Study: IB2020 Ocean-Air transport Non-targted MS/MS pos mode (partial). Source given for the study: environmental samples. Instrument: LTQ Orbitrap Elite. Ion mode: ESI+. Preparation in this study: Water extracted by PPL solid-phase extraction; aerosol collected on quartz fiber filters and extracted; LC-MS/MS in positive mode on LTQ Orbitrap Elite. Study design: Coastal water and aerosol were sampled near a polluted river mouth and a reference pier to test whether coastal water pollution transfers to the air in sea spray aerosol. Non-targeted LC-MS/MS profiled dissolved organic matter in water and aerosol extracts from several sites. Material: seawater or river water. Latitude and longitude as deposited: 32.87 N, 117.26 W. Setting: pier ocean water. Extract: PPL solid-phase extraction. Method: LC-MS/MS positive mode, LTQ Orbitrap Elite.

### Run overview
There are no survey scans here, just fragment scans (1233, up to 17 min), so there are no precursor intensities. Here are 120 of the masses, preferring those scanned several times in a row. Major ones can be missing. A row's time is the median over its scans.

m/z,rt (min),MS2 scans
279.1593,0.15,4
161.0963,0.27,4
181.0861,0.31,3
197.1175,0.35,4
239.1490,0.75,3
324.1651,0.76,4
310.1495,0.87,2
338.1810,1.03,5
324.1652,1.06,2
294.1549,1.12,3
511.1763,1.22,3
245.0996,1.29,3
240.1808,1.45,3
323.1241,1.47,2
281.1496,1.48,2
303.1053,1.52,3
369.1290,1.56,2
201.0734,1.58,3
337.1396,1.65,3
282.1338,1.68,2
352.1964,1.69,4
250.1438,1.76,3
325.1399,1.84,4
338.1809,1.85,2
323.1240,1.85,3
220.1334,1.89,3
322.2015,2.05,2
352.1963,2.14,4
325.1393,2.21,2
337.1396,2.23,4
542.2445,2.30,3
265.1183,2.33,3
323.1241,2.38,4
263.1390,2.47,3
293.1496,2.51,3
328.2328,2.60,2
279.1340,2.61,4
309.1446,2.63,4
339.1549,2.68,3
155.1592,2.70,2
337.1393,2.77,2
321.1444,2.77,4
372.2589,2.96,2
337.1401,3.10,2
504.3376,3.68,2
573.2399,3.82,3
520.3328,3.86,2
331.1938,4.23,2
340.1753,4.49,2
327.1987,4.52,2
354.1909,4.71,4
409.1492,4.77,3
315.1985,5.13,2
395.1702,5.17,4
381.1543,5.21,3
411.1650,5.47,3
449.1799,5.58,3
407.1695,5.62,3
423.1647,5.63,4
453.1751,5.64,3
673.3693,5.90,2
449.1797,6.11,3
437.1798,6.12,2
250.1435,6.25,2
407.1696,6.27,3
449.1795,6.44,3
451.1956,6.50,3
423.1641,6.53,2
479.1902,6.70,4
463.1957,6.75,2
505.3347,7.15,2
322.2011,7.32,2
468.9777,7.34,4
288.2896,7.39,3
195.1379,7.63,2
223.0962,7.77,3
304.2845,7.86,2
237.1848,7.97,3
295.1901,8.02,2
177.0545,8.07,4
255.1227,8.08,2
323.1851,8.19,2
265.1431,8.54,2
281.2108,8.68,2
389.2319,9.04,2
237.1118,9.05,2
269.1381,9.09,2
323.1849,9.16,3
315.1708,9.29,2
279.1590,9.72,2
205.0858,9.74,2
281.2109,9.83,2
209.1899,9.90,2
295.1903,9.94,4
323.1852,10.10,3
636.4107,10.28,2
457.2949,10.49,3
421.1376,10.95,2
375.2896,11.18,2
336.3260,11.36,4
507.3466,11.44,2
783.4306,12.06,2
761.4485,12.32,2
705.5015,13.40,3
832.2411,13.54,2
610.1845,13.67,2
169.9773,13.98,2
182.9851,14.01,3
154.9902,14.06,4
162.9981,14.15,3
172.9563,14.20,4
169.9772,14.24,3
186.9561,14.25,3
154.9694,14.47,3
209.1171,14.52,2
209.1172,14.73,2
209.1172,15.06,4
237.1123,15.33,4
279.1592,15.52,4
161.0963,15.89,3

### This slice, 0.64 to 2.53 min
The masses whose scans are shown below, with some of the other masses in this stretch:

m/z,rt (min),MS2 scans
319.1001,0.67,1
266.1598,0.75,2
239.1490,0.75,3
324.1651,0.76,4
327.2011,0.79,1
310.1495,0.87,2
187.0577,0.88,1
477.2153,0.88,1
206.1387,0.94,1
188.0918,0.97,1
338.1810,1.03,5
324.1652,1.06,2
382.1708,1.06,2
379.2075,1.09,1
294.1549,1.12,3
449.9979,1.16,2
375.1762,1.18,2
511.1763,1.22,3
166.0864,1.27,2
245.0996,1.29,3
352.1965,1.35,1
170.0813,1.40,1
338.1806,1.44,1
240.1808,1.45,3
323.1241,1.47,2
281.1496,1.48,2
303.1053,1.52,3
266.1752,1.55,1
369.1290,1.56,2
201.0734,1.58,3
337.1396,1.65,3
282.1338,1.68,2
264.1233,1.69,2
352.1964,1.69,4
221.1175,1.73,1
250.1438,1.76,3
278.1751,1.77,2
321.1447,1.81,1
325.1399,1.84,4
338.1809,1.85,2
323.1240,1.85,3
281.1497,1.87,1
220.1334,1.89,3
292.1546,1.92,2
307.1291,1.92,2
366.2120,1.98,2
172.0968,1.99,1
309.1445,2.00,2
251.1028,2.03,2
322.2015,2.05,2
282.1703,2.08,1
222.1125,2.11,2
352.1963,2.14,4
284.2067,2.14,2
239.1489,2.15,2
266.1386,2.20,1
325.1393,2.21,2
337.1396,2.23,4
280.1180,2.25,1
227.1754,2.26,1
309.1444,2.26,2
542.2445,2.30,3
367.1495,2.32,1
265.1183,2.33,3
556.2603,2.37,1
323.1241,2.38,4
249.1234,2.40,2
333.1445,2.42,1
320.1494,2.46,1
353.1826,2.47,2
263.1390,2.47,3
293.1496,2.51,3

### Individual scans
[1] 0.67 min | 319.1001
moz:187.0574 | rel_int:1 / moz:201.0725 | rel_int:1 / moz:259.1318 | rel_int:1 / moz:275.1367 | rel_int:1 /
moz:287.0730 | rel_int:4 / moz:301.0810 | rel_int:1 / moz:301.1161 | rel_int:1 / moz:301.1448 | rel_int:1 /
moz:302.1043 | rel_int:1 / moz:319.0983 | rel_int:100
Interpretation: Likely formula C11H20O9 ([M+Na]+, ion C11H20NaO9+). Confidence 0.93. Class: Organooxygen compounds.
Structure candidates for C11H20O9 [M+Na]+, most likely first: 16% COC1OC(COC2OC(CO)C(O)C2O)C(O)C1O; 11% COC1OC(CO)C(OC2OC(CO)C(O)C2O)C1O; 10% COC1OCC(O)C(OC2OCC(O)C(O)C2O)C1O; 10% COC1OC(CO)C(O)C1OC1OC(CO)C(O)C1O; 53% none of these
Fragment ions: 187.0574 C6H12NaO5+; 201.0725 C7H14NaO5+; 287.0730 C10H16NaO8+; 319.0983 precursor

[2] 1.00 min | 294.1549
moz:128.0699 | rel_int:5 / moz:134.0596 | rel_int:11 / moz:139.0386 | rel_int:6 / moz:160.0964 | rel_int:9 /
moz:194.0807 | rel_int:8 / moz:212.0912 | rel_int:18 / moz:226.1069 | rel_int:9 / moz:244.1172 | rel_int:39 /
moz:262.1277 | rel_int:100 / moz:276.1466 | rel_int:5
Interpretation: Likely formula C12H23NO7 ([M+H]+, ion C12H24NO7+). Confidence 0.85.
Structure candidates for C12H23NO7 [M+H]+, most likely first: 8% COC1OC(C)C(NC(=O)C(O)CCO)C(O)C1OC; 7% COC1OC(CO)C(O)C(O)C1CC1NCC(O)C1O; 85% none of these
Fragment ions: 128.0699 C6H10NO2+; 134.0596 C8H8NO+; 139.0386 C7H7O3+; 160.0964 C7H14NO3+; 194.0807 C10H12NO3+; 212.0912 C10H14NO4+; 226.1069 C11H16NO4+; 244.1172 C11H18NO5+; 262.1277 C11H20NO6+

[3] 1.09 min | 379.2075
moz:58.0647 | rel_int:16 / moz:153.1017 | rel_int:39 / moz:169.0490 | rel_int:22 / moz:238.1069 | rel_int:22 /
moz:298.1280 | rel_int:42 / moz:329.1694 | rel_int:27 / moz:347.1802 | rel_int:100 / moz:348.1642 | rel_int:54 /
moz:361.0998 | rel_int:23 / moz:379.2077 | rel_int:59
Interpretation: Ion formula C16H31N2O8+; adduct and structure open. Another ion of the same compound would help confirm this. Confidence 0.93.
Fragment ions: 58.0647 C3H8N+; 153.1017 C8H13N2O+; 169.0490 C8H9O4+; 298.1280 C14H20NO6+; 329.1694 C15H25N2O6+; 347.1802 C15H27N2O7+; 348.1642 C15H26NO8+; 379.2077 precursor

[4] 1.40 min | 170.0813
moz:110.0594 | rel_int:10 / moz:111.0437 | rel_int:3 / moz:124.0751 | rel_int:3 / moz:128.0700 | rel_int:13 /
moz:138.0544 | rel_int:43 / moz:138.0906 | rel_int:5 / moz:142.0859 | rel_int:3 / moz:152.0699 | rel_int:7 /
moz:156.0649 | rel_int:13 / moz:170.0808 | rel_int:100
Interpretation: Ion formula C8H12NO3+; adduct and structure open. Confidence 1.00.
Fragment ions: 110.0594 C6H8NO+; 111.0437 C6H7O2+; 124.0751 C7H10NO+; 128.0700 C6H10NO2+; 138.0544 C7H8NO2+; 142.0859 C7H12NO2+; 152.0699 C8H10NO2+; 156.0649 C7H10NO3+; 170.0808 precursor

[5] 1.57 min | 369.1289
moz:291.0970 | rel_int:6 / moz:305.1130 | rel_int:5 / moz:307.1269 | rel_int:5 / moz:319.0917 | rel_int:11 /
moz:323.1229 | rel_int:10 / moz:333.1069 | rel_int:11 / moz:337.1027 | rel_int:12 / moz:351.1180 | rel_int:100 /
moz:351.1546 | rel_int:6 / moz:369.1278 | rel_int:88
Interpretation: Likely formula C16H20N2O8 ([M+H]+, ion C16H21N2O8+). Confidence 0.85.
Fragment ions: 291.0970 C14H15N2O5+; 305.1130 C15H17N2O5+; 307.1269 C15H19N2O5+; 319.0917 C15H15N2O6+; 323.1229 C15H19N2O6+; 333.1069 C16H17N2O6+; 337.1027 C15H17N2O7+; 351.1180 C16H19N2O7+; 369.1278 precursor

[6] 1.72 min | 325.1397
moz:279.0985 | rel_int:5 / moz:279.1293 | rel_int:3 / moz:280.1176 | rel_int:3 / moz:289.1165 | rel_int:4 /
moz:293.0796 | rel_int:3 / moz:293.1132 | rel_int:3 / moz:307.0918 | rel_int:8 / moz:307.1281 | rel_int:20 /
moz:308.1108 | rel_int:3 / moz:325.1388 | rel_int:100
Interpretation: Likely formula C15H20N2O6 ([M+H]+, ion C15H21N2O6+). Confidence 0.78.
Fragment ions: 280.1176 C14H18NO5+; 289.1165 C15H17N2O4+; 307.1281 C15H19N2O5+; 308.1108 C15H18NO6+; 325.1388 precursor

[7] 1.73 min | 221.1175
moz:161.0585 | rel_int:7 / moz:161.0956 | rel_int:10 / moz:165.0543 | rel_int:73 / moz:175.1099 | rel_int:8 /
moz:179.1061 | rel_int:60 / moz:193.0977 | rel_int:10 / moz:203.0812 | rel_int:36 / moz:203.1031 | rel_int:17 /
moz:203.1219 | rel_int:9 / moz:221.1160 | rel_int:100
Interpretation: Best ion formula, uncertain: C13H17O3+. Another ion of the same compound would help confirm this. Confidence 0.76.
Fragment ions: 161.0585 C10H9O2+; 161.0956 C11H13O+; 165.0543 C9H9O3+; 179.1061 C11H15O2+; 221.1160 precursor

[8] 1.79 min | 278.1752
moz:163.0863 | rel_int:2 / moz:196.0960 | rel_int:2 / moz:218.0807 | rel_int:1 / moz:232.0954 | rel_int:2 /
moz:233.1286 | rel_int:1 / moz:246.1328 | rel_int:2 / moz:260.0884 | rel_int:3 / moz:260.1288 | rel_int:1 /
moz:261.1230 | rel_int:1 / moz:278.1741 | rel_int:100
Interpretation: Best ion formula, uncertain: C16H24NO3+. The call may need more than this one scan.

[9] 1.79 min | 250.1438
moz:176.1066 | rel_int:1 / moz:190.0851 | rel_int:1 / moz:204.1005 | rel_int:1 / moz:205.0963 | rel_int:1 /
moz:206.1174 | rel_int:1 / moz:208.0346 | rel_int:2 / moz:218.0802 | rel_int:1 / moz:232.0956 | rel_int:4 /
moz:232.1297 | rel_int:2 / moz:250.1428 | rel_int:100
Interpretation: Ion formula C14H20NO3+; adduct and structure open. A better scan would help confirm this.

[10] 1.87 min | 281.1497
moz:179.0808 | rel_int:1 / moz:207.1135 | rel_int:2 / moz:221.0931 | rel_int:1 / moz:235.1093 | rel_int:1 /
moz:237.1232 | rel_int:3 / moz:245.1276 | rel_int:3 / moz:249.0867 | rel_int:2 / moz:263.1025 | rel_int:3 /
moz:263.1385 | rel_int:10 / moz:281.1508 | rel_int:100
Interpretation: Losses from the precursor: H2O to 263.1385, 2 H2O to 245.1276.

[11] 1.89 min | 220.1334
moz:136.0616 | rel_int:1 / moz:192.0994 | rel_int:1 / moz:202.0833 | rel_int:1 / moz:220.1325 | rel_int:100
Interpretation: Best ion formula, uncertain: C13H18NO2+. A better scan would help confirm this.

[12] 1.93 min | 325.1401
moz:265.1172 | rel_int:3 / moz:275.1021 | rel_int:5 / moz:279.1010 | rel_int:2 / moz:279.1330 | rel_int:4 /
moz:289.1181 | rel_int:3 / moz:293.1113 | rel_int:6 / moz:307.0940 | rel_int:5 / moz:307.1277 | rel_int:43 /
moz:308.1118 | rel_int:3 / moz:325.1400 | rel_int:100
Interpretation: Likely formula C15H20N2O6 ([M+H]+, ion C15H21N2O6+). Confidence 0.81.
Fragment ions: 265.1172 C13H17N2O4+; 275.1021 C14H15N2O4+; 279.1330 C14H19N2O4+; 289.1181 C15H17N2O4+; 293.1113 C14H17N2O5+; 307.1277 C15H19N2O5+; 308.1118 C15H18NO6+; 325.1400 precursor

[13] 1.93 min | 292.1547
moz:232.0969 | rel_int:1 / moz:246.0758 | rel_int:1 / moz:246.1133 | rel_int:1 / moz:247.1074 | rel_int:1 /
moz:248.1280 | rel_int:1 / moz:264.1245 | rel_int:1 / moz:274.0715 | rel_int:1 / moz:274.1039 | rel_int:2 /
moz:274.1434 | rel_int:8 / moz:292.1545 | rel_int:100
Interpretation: Best ion formula, uncertain: C16H22NO4+. Confidence 0.59.
Fragment ions: 232.0969 C13H14NO3+; 248.1280 C14H18NO3+; 274.1434 C16H20NO3+; 292.1545 precursor

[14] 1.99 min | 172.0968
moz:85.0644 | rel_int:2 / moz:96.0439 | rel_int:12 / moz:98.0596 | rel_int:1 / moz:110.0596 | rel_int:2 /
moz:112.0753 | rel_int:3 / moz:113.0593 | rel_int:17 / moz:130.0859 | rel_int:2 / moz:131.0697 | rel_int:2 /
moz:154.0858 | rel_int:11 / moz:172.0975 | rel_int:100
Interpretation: Ion formula C8H14NO3+; adduct and structure open. Confidence 0.98.
Fragment ions: 85.0644 C5H9O+; 96.0439 C5H6NO+; 98.0596 C5H8NO+; 110.0596 C6H8NO+; 112.0753 C6H10NO+; 113.0593 C6H9O2+; 130.0859 C6H12NO2+; 131.0697 C6H11O3+; 154.0858 C8H12NO2+; 172.0975 precursor

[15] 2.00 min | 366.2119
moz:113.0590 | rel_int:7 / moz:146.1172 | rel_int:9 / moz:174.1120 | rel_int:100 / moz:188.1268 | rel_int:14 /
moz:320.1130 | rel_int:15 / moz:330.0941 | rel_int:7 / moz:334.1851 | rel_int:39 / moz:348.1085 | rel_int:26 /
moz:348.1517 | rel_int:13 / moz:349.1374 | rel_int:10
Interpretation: Likely formula C16H31NO8 ([M+H]+, ion C16H32NO8+). Confidence 0.82.
Fragment ions: 113.0590 C6H9O2+; 146.1172 C7H16NO2+; 174.1120 C8H16NO3+; 188.1268 C9H18NO3+; 334.1851 C15H28NO7+

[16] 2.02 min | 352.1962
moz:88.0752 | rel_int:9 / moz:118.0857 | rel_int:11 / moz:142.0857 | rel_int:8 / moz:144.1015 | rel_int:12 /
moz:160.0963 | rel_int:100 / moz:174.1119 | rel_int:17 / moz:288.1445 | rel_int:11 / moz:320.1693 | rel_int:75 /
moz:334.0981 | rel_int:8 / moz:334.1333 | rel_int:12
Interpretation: Ion formula C15H30NO8+; adduct and structure open. Confidence 0.98. Class: Organooxygen compounds.
Fragment ions: 88.0752 C4H10NO+; 118.0857 C5H12NO2+; 142.0857 C7H12NO2+; 144.1015 C7H14NO2+; 160.0963 C7H14NO3+; 174.1119 C8H16NO3+; 320.1693 C14H26NO7+

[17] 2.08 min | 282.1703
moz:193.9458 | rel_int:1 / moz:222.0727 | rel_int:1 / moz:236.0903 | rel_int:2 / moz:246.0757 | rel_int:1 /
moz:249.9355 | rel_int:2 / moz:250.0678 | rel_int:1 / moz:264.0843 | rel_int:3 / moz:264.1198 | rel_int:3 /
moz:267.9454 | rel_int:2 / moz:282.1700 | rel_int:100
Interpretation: Best ion formula, uncertain: C15H24NO4+.

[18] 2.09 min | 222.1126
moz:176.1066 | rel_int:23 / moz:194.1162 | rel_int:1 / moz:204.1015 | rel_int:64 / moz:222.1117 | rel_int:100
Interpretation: Ion formula C12H16NO3+; adduct and structure open. Confidence 1.00.
Fragment ions: 176.1066 C11H14NO+; 204.1015 C12H14NO2+; 222.1117 precursor

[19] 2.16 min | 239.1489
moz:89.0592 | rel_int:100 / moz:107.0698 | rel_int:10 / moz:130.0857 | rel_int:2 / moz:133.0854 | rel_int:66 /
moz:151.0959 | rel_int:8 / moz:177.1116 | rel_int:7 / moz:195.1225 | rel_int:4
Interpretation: Ion formula C10H23O6+; adduct and structure open. Confidence 1.00. Class: Organooxygen compounds. Possibly formed in the source.
Fragment ions: 89.0592 C4H9O2+; 107.0698 C4H11O3+; 133.0854 C6H13O3+; 151.0959 C6H15O4+; 177.1116 C8H17O4+; 195.1225 C8H19O5+

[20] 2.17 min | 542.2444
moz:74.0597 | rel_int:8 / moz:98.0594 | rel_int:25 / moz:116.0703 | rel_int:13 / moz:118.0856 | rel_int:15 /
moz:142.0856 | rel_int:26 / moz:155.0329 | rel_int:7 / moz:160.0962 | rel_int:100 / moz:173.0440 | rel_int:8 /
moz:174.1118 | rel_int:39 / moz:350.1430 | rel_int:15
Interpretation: Ion formula C22H40NO14+; adduct and structure open. Confidence 0.97. Class: Organooxygen compounds.
Fragment ions: 74.0597 C3H8NO+; 98.0594 C5H8NO+; 116.0703 C5H10NO2+; 118.0856 C5H12NO2+; 142.0856 C7H12NO2+; 155.0329 C7H7O4+; 160.0962 C7H14NO3+; 173.0440 C7H9O5+; 174.1118 C8H16NO3+; 350.1430 C14H24NO9+

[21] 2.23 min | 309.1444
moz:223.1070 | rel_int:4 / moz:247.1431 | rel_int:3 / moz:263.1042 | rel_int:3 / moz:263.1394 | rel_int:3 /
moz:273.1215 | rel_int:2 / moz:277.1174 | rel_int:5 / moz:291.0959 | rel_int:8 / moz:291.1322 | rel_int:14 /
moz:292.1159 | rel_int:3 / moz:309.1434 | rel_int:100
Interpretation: Ion formula C15H21N2O5+; adduct and structure open. Confidence 1.00.
Fragment ions: 223.1070 C11H15N2O3+; 247.1431 C14H19N2O2+; 273.1215 C15H17N2O3+; 277.1174 C14H17N2O4+; 291.1322 C15H19N2O4+; 292.1159 C15H18NO5+; 309.1434 precursor

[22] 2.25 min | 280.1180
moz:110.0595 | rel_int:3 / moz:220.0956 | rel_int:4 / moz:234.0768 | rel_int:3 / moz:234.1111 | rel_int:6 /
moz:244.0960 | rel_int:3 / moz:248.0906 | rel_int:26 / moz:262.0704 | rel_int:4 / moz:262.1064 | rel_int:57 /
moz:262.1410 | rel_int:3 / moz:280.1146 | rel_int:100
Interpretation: Ion formula C14H18NO5+; adduct and structure open. Confidence 1.00.
Fragment ions: 110.0595 C6H8NO+; 220.0956 C12H14NO3+; 234.1111 C13H16NO3+; 244.0960 C14H14NO3+; 248.0906 C13H14NO4+; 262.1064 C14H16NO4+; 280.1146 precursor

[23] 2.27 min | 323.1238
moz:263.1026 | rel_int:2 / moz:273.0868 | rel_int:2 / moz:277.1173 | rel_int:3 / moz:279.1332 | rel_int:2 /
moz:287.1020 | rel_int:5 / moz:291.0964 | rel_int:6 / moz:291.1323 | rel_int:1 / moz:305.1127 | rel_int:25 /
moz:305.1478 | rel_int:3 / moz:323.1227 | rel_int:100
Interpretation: Ion formula C15H19N2O6+; adduct and structure open. Confidence 0.94.
Fragment ions: 263.1026 C13H15N2O4+; 273.0868 C14H13N2O4+; 277.1173 C14H17N2O4+; 279.1332 C14H19N2O4+; 287.1020 C15H15N2O4+; 291.0964 C14H15N2O5+; 305.1127 C15H17N2O5+; 323.1227 precursor

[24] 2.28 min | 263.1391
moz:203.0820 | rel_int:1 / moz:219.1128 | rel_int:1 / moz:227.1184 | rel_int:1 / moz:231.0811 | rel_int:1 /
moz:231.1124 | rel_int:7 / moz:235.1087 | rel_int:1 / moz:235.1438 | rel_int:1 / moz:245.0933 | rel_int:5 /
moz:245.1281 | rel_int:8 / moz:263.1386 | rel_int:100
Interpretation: Ion formula C14H19N2O3+; adduct and structure open. Confidence 0.96.
Fragment ions: 219.1128 C12H15N2O2+; 231.1124 C13H15N2O2+; 235.1438 C13H19N2O2+; 245.1281 C14H17N2O2+; 263.1386 precursor

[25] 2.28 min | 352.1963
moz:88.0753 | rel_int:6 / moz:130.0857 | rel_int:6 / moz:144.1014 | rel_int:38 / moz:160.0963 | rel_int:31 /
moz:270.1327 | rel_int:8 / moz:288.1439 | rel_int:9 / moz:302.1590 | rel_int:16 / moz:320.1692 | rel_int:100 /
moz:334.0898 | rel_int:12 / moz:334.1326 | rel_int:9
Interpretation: Likely formula C15H29NO8 ([M+H]+, ion C15H30NO8+). Confidence 0.93. Class: Organooxygen compounds.
Fragment ions: 88.0753 C4H10NO+; 130.0857 C6H12NO2+; 144.1014 C7H14NO2+; 160.0963 C7H14NO3+; 270.1327 C13H20NO5+; 288.1439 C13H22NO6+; 302.1590 C14H24NO6+; 320.1692 C14H26NO7+

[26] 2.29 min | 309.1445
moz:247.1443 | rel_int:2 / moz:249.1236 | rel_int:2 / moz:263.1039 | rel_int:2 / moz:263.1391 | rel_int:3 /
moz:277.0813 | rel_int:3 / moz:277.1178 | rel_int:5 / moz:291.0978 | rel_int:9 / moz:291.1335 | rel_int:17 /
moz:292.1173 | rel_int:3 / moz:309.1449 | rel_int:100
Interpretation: Ion formula C15H21N2O5+; adduct and structure open. Confidence 1.00.
Fragment ions: 277.1178 C14H17N2O4+; 291.1335 C15H19N2O4+; 292.1173 C15H18NO5+; 309.1449 precursor

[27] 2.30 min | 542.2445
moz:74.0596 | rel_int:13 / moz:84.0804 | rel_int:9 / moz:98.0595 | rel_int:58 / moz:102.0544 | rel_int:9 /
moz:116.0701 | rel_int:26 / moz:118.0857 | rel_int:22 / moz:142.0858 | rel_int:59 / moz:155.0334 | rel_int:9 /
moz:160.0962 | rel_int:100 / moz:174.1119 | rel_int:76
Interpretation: Likely formula C22H39NO14 ([M+H]+, ion C22H40NO14+). Confidence 0.97. Class: Organooxygen compounds.
Fragment ions: 74.0596 C3H8NO+; 84.0804 C5H10N+; 98.0595 C5H8NO+; 102.0544 C4H8NO2+; 116.0701 C5H10NO2+; 118.0857 C5H12NO2+; 142.0858 C7H12NO2+; 155.0334 C7H7O4+; 160.0962 C7H14NO3+; 174.1119 C8H16NO3+

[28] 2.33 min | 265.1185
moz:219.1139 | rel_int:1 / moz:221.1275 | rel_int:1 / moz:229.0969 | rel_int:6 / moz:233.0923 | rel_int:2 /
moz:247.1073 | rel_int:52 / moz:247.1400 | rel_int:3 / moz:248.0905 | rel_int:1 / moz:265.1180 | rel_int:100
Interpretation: Likely formula C13H16N2O4 ([M+H]+, ion C13H17N2O4+). Confidence 0.74.
Fragment ions: 229.0969 C13H13N2O2+; 247.1073 C13H15N2O3+; 265.1180 precursor

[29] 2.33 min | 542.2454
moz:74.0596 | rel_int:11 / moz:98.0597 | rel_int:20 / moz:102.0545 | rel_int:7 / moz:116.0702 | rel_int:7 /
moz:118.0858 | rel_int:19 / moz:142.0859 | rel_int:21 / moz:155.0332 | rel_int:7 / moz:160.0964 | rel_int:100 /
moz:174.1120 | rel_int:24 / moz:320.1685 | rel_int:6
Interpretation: Likely formula C22H39NO14 ([M+H]+, ion C22H40NO14+). Confidence 0.97. Class: Organooxygen compounds.
Fragment ions: 74.0596 C3H8NO+; 98.0597 C5H8NO+; 102.0545 C4H8NO2+; 116.0702 C5H10NO2+; 118.0858 C5H12NO2+; 142.0859 C7H12NO2+; 155.0332 C7H7O4+; 160.0964 C7H14NO3+; 174.1120 C8H16NO3+; 320.1685 C14H26NO7+

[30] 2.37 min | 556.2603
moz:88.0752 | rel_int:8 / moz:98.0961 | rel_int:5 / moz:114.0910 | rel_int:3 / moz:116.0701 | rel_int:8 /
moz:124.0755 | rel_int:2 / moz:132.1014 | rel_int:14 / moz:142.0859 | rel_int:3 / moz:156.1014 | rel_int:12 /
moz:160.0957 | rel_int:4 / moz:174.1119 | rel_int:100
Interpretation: Tentative formulas, best first: C23H42NO14+ 0.82. Under C23H42NO14+: peaks explained: 174.1119 C8H16NO3+, 156.1014 C8H14NO2+.

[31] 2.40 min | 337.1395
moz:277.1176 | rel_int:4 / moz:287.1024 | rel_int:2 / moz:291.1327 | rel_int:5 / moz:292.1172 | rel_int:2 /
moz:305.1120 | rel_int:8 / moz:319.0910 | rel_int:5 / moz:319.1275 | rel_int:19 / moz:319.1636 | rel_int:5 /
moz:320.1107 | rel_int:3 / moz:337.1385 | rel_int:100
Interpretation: Best ion formula, uncertain: C16H21N2O6+. Confidence 0.85.
Fragment ions: 277.1176 C14H17N2O4+; 287.1024 C15H15N2O4+; 291.1327 C15H19N2O4+; 292.1172 C15H18NO5+; 305.1120 C15H17N2O5+; 319.1275 C16H19N2O5+; 320.1107 C16H18NO6+; 337.1385 precursor

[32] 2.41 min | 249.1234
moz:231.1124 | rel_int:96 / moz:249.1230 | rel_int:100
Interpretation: Likely formula C13H16N2O3 ([M+H]+, ion C13H17N2O3+). Confidence 0.91.
Fragment ions: 231.1124 C13H15N2O2+; 249.1230 precursor

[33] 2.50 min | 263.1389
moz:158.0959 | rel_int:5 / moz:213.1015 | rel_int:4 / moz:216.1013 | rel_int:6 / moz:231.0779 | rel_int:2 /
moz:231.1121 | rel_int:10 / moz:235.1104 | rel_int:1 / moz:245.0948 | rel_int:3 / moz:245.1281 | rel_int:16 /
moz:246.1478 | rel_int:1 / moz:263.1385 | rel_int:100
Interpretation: Ion formula C14H19N2O3+; adduct and structure open. Confidence 1.00.
Fragment ions: 158.0959 C11H12N+; 213.1015 C13H13N2O+; 216.1013 C13H14NO2+; 231.1121 C13H15N2O2+; 245.1281 C14H17N2O2+; 263.1385 precursor

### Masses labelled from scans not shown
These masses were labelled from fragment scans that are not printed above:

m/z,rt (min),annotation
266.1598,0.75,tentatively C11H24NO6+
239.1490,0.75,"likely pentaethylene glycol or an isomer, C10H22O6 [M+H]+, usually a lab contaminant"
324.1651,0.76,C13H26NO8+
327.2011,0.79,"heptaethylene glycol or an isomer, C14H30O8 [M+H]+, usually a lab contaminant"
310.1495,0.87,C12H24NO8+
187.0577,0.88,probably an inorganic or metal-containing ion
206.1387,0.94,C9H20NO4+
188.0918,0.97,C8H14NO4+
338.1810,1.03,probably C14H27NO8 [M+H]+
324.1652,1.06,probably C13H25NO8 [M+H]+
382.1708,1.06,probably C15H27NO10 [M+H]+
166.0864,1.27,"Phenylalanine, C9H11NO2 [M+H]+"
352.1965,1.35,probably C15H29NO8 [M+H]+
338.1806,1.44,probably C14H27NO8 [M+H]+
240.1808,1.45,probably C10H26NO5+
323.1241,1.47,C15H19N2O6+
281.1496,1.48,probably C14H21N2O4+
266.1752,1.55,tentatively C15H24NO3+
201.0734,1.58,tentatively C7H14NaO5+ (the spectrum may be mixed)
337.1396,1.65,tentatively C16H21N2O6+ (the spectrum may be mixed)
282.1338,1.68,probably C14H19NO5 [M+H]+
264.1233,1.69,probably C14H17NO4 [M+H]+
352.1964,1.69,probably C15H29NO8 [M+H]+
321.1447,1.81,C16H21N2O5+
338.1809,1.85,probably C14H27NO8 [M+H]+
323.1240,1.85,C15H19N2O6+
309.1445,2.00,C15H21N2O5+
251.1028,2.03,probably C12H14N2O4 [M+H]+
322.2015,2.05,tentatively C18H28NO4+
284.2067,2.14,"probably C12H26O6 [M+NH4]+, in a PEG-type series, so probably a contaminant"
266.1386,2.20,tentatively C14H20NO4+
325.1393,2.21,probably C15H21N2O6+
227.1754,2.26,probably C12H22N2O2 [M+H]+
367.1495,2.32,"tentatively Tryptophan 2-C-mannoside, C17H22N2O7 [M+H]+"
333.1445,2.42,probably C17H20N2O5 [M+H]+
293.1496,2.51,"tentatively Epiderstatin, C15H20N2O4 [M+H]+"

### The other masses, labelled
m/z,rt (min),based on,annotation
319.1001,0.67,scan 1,probably C11H20O9 [M+Na]+
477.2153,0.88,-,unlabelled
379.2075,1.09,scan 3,probably C16H31N2O8+
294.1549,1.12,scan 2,probably C12H23NO7 [M+H]+
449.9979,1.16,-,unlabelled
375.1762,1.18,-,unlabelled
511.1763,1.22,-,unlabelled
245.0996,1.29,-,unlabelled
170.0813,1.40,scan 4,C8H12NO3+
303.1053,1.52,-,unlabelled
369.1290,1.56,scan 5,probably C16H20N2O8 [M+H]+
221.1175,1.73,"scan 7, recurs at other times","tentatively C13H17O3+ (perhaps background, or a peak's tail)"
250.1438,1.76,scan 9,probably C14H20NO3+
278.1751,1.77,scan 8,tentatively C16H24NO3+
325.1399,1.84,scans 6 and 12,probably C15H20N2O6 [M+H]+
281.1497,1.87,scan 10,unlabelled
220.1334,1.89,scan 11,tentatively C13H18NO2+
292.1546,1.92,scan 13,tentatively C16H22NO4+
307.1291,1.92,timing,probably [M+H-H2O]+ of the molecule that gives 325.1399 (C15H20N2O6)
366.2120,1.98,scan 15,probably C16H31NO8 [M+H]+
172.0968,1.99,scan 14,C8H14NO3+
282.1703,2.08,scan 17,tentatively C15H24NO4+
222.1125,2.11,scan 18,C12H16NO3+
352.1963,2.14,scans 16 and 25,probably C15H29NO8 [M+H]+
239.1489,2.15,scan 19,C10H23O6+
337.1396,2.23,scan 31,tentatively C16H21N2O6+
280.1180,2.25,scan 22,C14H18NO5+
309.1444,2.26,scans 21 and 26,C15H21N2O5+
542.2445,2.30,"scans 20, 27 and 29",probably C22H39NO14 [M+H]+
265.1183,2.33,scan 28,probably C13H16N2O4 [M+H]+
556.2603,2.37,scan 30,unlabelled
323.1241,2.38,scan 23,C15H19N2O6+
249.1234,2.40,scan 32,probably C13H16N2O3 [M+H]+
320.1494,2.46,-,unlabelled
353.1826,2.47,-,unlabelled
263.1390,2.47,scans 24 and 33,C14H19N2O3+

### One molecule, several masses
- At 1.84 min, 2 masses probably come from one molecule, C15H20N2O6: 325.1399 [M+H]+ and 307.1291 [M+H-H2O]+.